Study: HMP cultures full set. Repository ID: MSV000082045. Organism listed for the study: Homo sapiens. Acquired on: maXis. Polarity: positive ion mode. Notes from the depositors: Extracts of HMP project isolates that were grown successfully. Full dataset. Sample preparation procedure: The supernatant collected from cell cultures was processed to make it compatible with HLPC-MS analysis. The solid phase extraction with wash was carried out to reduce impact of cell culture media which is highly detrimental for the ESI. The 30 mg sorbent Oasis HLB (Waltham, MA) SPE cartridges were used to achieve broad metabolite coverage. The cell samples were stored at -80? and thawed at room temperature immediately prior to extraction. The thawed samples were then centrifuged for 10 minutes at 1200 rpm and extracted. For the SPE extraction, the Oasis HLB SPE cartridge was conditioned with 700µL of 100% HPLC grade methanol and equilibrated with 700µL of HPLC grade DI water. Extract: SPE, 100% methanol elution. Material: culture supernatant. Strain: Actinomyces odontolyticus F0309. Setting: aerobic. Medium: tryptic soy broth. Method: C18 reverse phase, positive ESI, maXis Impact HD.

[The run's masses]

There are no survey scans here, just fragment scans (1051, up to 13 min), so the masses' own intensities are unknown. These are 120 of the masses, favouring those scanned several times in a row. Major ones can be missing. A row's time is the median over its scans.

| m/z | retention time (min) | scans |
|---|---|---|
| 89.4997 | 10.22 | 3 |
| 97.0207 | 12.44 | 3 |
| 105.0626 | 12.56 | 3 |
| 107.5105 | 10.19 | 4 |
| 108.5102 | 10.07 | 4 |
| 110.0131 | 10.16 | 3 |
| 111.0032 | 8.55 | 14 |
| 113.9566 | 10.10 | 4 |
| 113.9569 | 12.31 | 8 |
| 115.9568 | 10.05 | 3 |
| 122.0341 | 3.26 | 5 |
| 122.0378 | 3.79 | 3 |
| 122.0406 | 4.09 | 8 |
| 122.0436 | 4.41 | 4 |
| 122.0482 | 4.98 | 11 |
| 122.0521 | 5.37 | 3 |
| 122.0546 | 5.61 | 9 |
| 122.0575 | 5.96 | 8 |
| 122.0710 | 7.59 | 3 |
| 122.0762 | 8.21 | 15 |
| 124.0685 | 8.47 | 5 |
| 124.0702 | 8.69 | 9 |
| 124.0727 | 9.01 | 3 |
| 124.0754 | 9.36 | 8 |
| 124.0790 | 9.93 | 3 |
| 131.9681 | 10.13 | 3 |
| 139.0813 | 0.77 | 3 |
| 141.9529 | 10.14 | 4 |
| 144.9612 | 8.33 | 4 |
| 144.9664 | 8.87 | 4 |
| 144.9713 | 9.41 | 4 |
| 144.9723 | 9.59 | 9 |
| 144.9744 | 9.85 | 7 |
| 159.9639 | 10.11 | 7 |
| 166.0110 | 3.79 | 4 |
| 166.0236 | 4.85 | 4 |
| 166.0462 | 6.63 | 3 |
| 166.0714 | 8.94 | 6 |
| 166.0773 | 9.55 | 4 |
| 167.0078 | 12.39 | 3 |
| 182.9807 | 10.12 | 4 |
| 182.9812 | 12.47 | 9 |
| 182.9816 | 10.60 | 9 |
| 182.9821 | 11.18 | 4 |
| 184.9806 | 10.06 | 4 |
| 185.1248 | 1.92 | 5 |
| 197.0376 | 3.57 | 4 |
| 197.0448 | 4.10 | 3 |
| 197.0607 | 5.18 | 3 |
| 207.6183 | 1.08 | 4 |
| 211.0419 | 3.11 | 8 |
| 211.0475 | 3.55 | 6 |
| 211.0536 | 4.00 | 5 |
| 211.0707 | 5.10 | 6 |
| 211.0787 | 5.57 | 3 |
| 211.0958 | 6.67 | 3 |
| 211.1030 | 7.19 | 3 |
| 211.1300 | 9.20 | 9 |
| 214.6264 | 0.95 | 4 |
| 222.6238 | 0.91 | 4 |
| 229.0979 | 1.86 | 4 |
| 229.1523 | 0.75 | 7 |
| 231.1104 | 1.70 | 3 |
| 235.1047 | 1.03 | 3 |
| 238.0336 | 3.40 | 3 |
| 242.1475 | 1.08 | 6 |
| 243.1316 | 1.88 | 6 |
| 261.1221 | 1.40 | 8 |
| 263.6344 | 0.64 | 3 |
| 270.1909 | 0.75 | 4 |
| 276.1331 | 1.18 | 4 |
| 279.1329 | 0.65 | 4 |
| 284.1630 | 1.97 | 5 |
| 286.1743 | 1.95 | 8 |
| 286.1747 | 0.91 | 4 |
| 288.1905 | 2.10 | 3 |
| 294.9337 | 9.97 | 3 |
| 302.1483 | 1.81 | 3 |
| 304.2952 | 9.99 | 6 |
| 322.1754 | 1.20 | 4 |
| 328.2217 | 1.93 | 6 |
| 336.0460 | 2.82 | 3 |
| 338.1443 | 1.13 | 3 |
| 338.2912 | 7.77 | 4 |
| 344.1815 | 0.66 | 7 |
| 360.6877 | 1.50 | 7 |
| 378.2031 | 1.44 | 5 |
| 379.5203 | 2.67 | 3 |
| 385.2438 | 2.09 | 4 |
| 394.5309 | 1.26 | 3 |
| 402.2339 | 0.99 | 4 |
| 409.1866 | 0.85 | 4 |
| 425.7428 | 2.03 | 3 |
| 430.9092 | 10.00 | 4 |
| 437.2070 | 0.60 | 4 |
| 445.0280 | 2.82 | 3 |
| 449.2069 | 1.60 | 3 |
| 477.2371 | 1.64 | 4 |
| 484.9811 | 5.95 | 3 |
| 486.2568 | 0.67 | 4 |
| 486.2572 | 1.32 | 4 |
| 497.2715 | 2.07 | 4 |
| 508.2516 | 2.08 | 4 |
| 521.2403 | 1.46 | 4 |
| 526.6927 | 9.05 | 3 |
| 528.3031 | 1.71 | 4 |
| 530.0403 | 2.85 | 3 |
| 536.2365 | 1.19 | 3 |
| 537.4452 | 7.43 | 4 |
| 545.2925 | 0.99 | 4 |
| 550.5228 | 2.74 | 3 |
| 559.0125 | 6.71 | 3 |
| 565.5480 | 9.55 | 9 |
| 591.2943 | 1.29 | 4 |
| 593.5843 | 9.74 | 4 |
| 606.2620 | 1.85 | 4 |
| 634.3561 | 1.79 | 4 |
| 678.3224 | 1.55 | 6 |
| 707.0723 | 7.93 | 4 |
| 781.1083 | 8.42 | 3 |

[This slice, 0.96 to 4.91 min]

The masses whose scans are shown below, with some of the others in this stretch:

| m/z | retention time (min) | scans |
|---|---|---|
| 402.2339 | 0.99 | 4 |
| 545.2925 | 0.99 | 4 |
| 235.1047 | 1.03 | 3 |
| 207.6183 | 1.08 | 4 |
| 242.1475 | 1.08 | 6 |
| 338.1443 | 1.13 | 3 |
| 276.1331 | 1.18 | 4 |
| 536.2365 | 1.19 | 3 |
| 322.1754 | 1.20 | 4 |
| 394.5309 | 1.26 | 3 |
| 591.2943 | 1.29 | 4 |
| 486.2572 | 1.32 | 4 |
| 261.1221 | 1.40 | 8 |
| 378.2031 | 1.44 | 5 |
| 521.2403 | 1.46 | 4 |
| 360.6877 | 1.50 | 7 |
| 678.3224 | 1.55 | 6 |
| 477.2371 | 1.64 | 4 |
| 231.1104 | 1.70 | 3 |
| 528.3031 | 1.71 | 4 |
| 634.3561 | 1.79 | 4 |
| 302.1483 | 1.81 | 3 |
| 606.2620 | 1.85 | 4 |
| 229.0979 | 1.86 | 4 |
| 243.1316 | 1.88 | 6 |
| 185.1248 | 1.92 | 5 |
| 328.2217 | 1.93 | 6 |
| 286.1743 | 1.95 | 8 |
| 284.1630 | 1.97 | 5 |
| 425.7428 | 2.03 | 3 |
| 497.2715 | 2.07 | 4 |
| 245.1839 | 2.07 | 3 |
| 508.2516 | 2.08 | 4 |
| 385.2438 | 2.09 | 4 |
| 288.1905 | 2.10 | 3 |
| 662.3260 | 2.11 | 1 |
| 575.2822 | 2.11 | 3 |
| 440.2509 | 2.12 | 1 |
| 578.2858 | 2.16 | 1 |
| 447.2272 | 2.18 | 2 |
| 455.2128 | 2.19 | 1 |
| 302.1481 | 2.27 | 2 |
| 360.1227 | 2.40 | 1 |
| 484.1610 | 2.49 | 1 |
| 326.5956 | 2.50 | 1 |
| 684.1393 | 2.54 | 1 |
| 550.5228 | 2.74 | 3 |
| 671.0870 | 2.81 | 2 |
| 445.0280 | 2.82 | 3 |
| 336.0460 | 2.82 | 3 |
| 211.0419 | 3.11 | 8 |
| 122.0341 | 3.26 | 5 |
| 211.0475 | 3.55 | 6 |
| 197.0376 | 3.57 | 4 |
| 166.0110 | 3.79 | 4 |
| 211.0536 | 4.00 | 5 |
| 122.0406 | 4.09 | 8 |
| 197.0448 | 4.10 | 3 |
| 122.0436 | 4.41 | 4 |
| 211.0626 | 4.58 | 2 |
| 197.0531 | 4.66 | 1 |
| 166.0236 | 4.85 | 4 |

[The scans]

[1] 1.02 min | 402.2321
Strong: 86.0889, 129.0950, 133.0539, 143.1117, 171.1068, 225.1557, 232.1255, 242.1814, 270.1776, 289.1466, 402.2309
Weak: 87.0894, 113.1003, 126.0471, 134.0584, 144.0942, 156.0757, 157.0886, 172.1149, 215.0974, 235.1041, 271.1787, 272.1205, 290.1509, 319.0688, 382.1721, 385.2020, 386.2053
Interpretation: Ion formula probably C17H32N5O6+. A better scan would help confirm this. Much of the strong signal is not assigned to this ion.

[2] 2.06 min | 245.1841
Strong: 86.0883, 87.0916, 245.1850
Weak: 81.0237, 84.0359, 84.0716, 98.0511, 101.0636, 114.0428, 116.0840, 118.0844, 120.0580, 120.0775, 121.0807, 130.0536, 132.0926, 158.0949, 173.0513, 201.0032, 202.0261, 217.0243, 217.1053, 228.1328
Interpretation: Ion formula probably C12H25N2O3+. A better scan would help confirm this. Much of the strong signal is not assigned to this ion.

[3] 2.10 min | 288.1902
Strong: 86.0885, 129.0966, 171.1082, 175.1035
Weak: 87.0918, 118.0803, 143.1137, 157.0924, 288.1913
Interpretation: Ion formula probably C13H26N3O4+. A better scan would help confirm this. Much of the strong signal is not assigned to this ion.

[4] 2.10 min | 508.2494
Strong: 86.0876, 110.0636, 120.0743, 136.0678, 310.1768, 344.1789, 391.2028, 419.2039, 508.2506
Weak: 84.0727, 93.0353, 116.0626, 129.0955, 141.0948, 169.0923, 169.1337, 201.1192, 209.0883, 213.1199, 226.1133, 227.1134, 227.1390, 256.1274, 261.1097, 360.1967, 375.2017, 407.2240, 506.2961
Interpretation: Ion formula probably C22H34N7O7+. A better scan would help confirm this.
Assigned peaks:
  116.0626 C9H8+•
  169.1337 C9H17N2O+
  209.0883 C5H13N4O5+
  213.1199 C5H17N4O5+
  226.1133 C5H16N5O5+
  227.1390 C11H19N2O3+
  256.1274 C11H18N3O4+
  344.1789 C15H26N3O6+
  360.1967 C13H26N7O5+
  375.2017 C19H27N4O4+
  391.2028 C15H29N5O7+•
  419.2039 C19H27N6O5+ (C3H7NO2 lost)
  508.2506 C22H34N7O7+ precursor

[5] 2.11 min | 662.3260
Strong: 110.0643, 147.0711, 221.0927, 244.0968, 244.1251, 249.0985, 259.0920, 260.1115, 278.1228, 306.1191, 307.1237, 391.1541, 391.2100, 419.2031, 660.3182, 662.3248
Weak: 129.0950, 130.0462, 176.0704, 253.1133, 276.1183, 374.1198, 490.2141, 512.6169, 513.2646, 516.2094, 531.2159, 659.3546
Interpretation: Ion formula probably C29H44N9O9+.
Assigned peaks:
  176.0704 C10H10NO2+
  221.0927 C11H13N2O3+
  244.0968 C14H14NO3+
  249.0985 C11H13N4O3+
  513.2646 C22H37N6O8+
  516.2094 C24H30N5O8+
  531.2159 C24H31N6O8+

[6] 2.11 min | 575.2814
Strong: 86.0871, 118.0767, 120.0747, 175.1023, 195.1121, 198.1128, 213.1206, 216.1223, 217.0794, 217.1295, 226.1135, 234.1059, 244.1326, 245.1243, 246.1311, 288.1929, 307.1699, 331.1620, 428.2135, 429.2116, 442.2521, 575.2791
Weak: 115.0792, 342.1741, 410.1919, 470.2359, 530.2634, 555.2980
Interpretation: Tentatively NC(=O)CCC(NC(=O)C1CCCN1C(=O)C1CCCN1C(=O)C(N)Cc1ccccc1)C(=O)NC(CO)C(=O)O or a related isomer (C27H38N6O8, [M+H]+). Class: Polypeptides. A better scan would help confirm this.
Assigned peaks:
  118.0767 C9H10+•
  195.1121 C10H15N2O2+
  198.1128 C10H16NO3+
  213.1206 C8H15N5O2+•
  217.0794 C6H11N5O4+•
  217.1295 C8H17N4O3+
  226.1135 C5H16N5O5+
  244.1326 C15H18NO2+
  245.1243 C9H17N4O4+
  429.2116 C22H29N4O5+
  442.2521 C21H36N3O7+
  530.2634 C26H36N5O7+ (CH3NO lost)
  575.2791 C27H39N6O8+ precursor

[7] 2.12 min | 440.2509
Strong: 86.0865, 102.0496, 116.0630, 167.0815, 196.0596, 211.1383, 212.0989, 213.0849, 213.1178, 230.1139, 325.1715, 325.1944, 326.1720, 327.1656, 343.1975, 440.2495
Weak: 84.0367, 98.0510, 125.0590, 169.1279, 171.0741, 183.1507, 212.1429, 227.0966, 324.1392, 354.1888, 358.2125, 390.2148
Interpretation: Likely formula C20H33N5O6 ([M+H]+, ion C20H34N5O6+). A better scan would help confirm this.
Ranked candidates for C20H33N5O6 [M+H]+:
  CCC(C)C(N)C(=O)N1CCCC1C(=O)NC(CC(N)=O)C(=O)N1CCCC1C(=O)O (in silico), p=6%
  CC(C)CC(N)C(=O)N1CCCC1C(=O)NC(CC(N)=O)C(=O)N1CCCC1C(=O)O (in silico), p=4%
  other, p=90%
Assigned peaks:
  125.0590 C7H9O2+
  167.0815 C8H11N2O2+
  171.0741 C5H9N5O2+•
  196.0596 C9H10NO4+
  211.1383 C6H19N4O4+
  213.1178 C5H17N4O5+
  227.0966 C5H15N4O6+
  230.1139 C9H16N3O4+
  325.1715 C14H23N5O4+•
  327.1656 C14H23N4O5+
  343.1975 C15H27N4O5+ (C5H7NO lost)
  390.2148 C19H28N5O4+
  440.2495 C20H34N5O6+ precursor

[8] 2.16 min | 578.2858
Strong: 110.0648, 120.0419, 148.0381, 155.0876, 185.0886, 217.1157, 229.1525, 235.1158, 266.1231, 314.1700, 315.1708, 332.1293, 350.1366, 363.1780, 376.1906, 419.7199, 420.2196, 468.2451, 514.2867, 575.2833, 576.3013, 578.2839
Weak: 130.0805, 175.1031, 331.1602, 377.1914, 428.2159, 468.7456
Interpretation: Likely formula C24H43N5O9S ([M+H]+, ion C24H44N5O9S+).
Ranked candidates for C24H43N5O9S [M+H]+:
  CC(C)CC(NC(=O)C1CCCN1C(=O)C(CCS(C)=O)NC(=O)C(NC(=O)C(N)C(C)O)C(C)O)C(=O)O (in silico), p=7%
  CCC(C)C(NC(=O)C1CCCN1C(=O)C(CCS(C)=O)NC(=O)C(NC(=O)C(N)C(C)O)C(C)O)C(=O)O (in silico), p=3%
  other, p=90%
Assigned peaks:
  148.0381 C8H6NO2+
  155.0876 C9H15S+
  331.1602 C13H23N4O6+
  350.1366 C13H24N3O6S+
  363.1780 C20H27O6+
  578.2839 C24H44N5O9S+ precursor

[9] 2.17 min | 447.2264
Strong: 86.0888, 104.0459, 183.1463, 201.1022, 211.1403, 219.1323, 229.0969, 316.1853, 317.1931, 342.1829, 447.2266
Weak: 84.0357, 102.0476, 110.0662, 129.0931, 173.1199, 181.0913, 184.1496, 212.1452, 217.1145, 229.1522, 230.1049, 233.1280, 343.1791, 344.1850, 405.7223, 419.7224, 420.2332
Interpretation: Ion formula probably C19H35N4O6S+.
Assigned peaks:
  201.1022 C12H13N2O+
  211.1403 C6H19N4O4+
  219.1323 C9H19N2O4+
  229.1522 C11H21N2O3+
  230.1049 C13H14N2O2+•
  233.1280 C13H17N2O2+
  343.1791 C15H27N4O3S+
  447.2266 C19H35N4O6S+ precursor

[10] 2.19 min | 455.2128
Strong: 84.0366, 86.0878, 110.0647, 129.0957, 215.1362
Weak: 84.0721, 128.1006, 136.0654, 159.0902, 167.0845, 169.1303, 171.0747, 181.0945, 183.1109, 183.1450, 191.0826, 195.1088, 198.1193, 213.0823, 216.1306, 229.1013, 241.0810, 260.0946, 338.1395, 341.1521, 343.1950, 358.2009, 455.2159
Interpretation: Ion formula probably C20H31N4O8+. A better scan would help confirm this. Much of the strong signal is not assigned to this ion.

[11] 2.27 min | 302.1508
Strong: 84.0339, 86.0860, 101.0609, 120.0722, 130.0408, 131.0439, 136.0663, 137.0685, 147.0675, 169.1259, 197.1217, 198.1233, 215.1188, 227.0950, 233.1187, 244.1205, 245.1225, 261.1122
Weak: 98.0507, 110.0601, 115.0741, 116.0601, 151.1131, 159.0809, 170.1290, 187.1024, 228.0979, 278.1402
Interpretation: Ion formula probably C16H20N3O3+. A better scan would help confirm this.

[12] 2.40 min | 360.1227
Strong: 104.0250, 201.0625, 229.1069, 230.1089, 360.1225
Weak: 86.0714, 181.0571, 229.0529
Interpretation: Ranked ion formulas (unconfirmed): C14H22N3O6S+, score 0.43.

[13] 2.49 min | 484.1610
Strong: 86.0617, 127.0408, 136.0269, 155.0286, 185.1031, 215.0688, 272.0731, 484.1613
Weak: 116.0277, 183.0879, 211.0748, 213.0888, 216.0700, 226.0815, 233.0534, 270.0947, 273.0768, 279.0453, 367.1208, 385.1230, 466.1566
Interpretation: Not annotated.

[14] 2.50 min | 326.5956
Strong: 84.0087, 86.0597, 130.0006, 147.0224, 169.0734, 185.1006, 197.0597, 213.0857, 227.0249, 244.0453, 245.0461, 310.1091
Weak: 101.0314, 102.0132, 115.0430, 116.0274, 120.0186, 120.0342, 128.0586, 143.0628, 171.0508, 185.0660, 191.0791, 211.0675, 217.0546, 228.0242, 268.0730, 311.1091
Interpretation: Low-mass fragments fit 86.0597 C4H8NO+, 84.0087 C3H2NO2+.

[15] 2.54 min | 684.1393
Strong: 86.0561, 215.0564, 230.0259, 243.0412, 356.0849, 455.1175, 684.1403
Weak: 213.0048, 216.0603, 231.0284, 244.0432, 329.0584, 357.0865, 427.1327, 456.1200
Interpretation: No annotation.

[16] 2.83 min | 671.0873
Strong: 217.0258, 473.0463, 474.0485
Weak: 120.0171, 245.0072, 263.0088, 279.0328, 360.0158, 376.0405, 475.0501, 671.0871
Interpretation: Ranked ion formulas (unconfirmed): C28H24NaO18+, score 0.12.

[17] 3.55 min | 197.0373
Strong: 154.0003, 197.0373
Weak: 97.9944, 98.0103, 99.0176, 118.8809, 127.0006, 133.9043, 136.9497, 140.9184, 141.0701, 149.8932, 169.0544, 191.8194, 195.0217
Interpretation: Low-mass fragments fit 99.0176 C3H3N2O2+.

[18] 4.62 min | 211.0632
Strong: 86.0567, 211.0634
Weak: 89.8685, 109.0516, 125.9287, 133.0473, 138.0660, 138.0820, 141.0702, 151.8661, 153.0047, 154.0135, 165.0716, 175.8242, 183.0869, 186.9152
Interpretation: Low-mass fragments fit 141.0702 C11H9+.

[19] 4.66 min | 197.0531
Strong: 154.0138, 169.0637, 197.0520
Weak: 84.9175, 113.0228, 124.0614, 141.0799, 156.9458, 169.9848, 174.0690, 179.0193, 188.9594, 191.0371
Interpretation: Low-mass fragments fit 113.0228 C5H5O3+.

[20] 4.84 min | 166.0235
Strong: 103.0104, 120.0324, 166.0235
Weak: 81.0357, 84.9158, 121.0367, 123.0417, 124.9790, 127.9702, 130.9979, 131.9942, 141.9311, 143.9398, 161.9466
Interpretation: Ranked ion formulas (unconfirmed): C6H4N3O3+, score 0.08.

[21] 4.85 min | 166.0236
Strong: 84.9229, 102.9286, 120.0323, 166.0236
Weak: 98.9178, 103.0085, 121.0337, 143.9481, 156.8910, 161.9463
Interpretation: Ion formula probably C6H4N3O3+. A better scan would help confirm this.

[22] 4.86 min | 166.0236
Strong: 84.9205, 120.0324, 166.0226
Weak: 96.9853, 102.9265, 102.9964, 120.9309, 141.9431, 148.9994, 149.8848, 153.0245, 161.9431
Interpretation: Ion formula probably C6H4N3O3+. A better scan would help confirm this.

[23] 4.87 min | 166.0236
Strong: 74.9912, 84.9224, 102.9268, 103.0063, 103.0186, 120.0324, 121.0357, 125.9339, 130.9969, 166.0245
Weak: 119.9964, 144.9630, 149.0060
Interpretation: Ion formula probably C6H4N3O3+. A better scan would help confirm this.

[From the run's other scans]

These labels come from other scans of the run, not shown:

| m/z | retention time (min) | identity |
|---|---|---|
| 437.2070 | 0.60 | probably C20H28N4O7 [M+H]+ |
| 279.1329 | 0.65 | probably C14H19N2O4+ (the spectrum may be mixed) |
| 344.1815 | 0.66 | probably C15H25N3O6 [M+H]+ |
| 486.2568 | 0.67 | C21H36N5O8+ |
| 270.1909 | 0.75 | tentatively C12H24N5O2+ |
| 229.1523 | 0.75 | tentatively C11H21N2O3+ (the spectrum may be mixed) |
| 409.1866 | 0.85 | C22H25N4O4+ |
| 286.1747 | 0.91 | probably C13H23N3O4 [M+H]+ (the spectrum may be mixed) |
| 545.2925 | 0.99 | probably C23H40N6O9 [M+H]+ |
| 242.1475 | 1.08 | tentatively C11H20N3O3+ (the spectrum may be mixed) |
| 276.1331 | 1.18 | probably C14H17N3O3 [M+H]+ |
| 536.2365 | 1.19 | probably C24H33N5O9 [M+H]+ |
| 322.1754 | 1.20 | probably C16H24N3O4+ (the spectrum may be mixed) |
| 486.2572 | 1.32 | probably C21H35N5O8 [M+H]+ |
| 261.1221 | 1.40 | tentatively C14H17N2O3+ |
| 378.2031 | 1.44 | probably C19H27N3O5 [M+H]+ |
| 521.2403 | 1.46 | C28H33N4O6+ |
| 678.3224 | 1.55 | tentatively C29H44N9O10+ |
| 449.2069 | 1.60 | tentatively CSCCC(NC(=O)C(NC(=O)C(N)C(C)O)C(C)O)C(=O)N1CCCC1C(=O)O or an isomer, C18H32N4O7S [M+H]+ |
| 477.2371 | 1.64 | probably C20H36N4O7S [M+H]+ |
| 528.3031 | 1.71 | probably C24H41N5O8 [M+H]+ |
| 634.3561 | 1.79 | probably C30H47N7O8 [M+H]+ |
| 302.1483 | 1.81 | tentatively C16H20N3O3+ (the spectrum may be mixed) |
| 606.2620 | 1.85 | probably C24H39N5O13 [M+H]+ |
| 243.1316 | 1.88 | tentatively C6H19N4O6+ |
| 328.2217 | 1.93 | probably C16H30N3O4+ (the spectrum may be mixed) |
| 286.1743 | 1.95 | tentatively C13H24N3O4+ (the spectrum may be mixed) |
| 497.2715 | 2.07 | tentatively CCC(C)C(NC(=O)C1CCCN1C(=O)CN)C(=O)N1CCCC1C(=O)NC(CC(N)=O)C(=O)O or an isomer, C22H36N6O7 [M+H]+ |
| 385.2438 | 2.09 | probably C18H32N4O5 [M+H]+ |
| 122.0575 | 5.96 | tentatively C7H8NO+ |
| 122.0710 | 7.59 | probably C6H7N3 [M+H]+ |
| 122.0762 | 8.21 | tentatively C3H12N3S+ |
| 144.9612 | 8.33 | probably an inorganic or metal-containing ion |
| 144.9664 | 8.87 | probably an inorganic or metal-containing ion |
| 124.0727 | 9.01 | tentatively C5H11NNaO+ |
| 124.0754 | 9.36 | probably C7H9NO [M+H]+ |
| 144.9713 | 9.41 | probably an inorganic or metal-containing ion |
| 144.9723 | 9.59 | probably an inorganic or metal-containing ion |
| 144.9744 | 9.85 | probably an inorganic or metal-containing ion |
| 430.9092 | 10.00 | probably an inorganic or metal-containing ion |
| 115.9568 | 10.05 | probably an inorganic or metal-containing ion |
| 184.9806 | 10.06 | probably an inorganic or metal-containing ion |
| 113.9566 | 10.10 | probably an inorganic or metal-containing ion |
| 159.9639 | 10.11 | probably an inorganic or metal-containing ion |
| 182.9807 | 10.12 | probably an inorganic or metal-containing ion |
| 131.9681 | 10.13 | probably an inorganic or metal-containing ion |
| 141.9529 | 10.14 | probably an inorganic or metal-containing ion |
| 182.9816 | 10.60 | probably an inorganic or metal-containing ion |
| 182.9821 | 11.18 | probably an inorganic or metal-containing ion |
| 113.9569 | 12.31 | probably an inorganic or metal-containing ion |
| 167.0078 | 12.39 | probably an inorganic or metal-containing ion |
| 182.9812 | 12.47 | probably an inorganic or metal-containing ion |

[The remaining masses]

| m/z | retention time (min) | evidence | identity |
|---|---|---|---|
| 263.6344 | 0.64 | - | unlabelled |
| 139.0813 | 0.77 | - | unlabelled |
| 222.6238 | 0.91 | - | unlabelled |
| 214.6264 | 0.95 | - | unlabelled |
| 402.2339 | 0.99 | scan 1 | tentatively C17H32N5O6+ (the spectrum may be mixed) |
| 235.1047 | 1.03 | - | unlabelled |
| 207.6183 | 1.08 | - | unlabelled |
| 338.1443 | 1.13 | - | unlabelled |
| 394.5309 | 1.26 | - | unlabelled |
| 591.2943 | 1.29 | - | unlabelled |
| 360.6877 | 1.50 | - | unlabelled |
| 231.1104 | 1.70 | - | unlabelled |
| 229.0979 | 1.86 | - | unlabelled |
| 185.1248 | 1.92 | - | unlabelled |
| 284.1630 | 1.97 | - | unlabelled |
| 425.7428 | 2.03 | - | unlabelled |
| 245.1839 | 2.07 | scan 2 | tentatively C12H25N2O3+ (the spectrum may be mixed) |
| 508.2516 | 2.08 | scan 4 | tentatively C22H34N7O7+ |
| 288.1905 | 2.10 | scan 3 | tentatively C13H26N3O4+ (the spectrum may be mixed) |
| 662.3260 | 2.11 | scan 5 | tentatively C29H44N9O9+ |
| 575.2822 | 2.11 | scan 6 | tentatively NC(=O)CCC(NC(=O)C1CCCN1C(=O)C1CCCN1C(=O)C(N)Cc1ccccc1)C(=O)NC(CO)C(=O)O or an isomer, C27H38N6O8 [M+H]+ |
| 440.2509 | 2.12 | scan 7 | probably C20H33N5O6 [M+H]+ |
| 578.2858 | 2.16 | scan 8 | probably C24H43N5O9S [M+H]+ |
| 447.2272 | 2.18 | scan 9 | tentatively C19H35N4O6S+ |
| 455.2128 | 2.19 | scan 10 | tentatively C20H31N4O8+ (the spectrum may be mixed) |
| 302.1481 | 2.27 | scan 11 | tentatively C16H20N3O3+ |
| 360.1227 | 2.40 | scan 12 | unlabelled |
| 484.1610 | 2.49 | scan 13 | unlabelled |
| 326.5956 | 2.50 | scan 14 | unlabelled |
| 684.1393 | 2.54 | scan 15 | unlabelled |
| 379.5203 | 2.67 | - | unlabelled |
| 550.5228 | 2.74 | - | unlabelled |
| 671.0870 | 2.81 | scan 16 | unlabelled |
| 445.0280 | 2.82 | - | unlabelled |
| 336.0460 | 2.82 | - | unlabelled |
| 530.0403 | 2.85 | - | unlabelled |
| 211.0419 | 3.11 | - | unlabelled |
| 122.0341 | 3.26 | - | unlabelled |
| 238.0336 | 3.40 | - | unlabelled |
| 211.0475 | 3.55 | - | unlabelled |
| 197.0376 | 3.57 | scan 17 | unlabelled |
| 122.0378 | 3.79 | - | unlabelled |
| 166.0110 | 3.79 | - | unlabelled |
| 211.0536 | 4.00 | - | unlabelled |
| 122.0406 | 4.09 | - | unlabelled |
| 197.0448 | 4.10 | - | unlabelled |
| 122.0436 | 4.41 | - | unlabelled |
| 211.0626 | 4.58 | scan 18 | unlabelled |
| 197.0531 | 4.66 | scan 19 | unlabelled |
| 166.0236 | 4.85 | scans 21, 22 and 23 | tentatively C6H4N3O3+ |
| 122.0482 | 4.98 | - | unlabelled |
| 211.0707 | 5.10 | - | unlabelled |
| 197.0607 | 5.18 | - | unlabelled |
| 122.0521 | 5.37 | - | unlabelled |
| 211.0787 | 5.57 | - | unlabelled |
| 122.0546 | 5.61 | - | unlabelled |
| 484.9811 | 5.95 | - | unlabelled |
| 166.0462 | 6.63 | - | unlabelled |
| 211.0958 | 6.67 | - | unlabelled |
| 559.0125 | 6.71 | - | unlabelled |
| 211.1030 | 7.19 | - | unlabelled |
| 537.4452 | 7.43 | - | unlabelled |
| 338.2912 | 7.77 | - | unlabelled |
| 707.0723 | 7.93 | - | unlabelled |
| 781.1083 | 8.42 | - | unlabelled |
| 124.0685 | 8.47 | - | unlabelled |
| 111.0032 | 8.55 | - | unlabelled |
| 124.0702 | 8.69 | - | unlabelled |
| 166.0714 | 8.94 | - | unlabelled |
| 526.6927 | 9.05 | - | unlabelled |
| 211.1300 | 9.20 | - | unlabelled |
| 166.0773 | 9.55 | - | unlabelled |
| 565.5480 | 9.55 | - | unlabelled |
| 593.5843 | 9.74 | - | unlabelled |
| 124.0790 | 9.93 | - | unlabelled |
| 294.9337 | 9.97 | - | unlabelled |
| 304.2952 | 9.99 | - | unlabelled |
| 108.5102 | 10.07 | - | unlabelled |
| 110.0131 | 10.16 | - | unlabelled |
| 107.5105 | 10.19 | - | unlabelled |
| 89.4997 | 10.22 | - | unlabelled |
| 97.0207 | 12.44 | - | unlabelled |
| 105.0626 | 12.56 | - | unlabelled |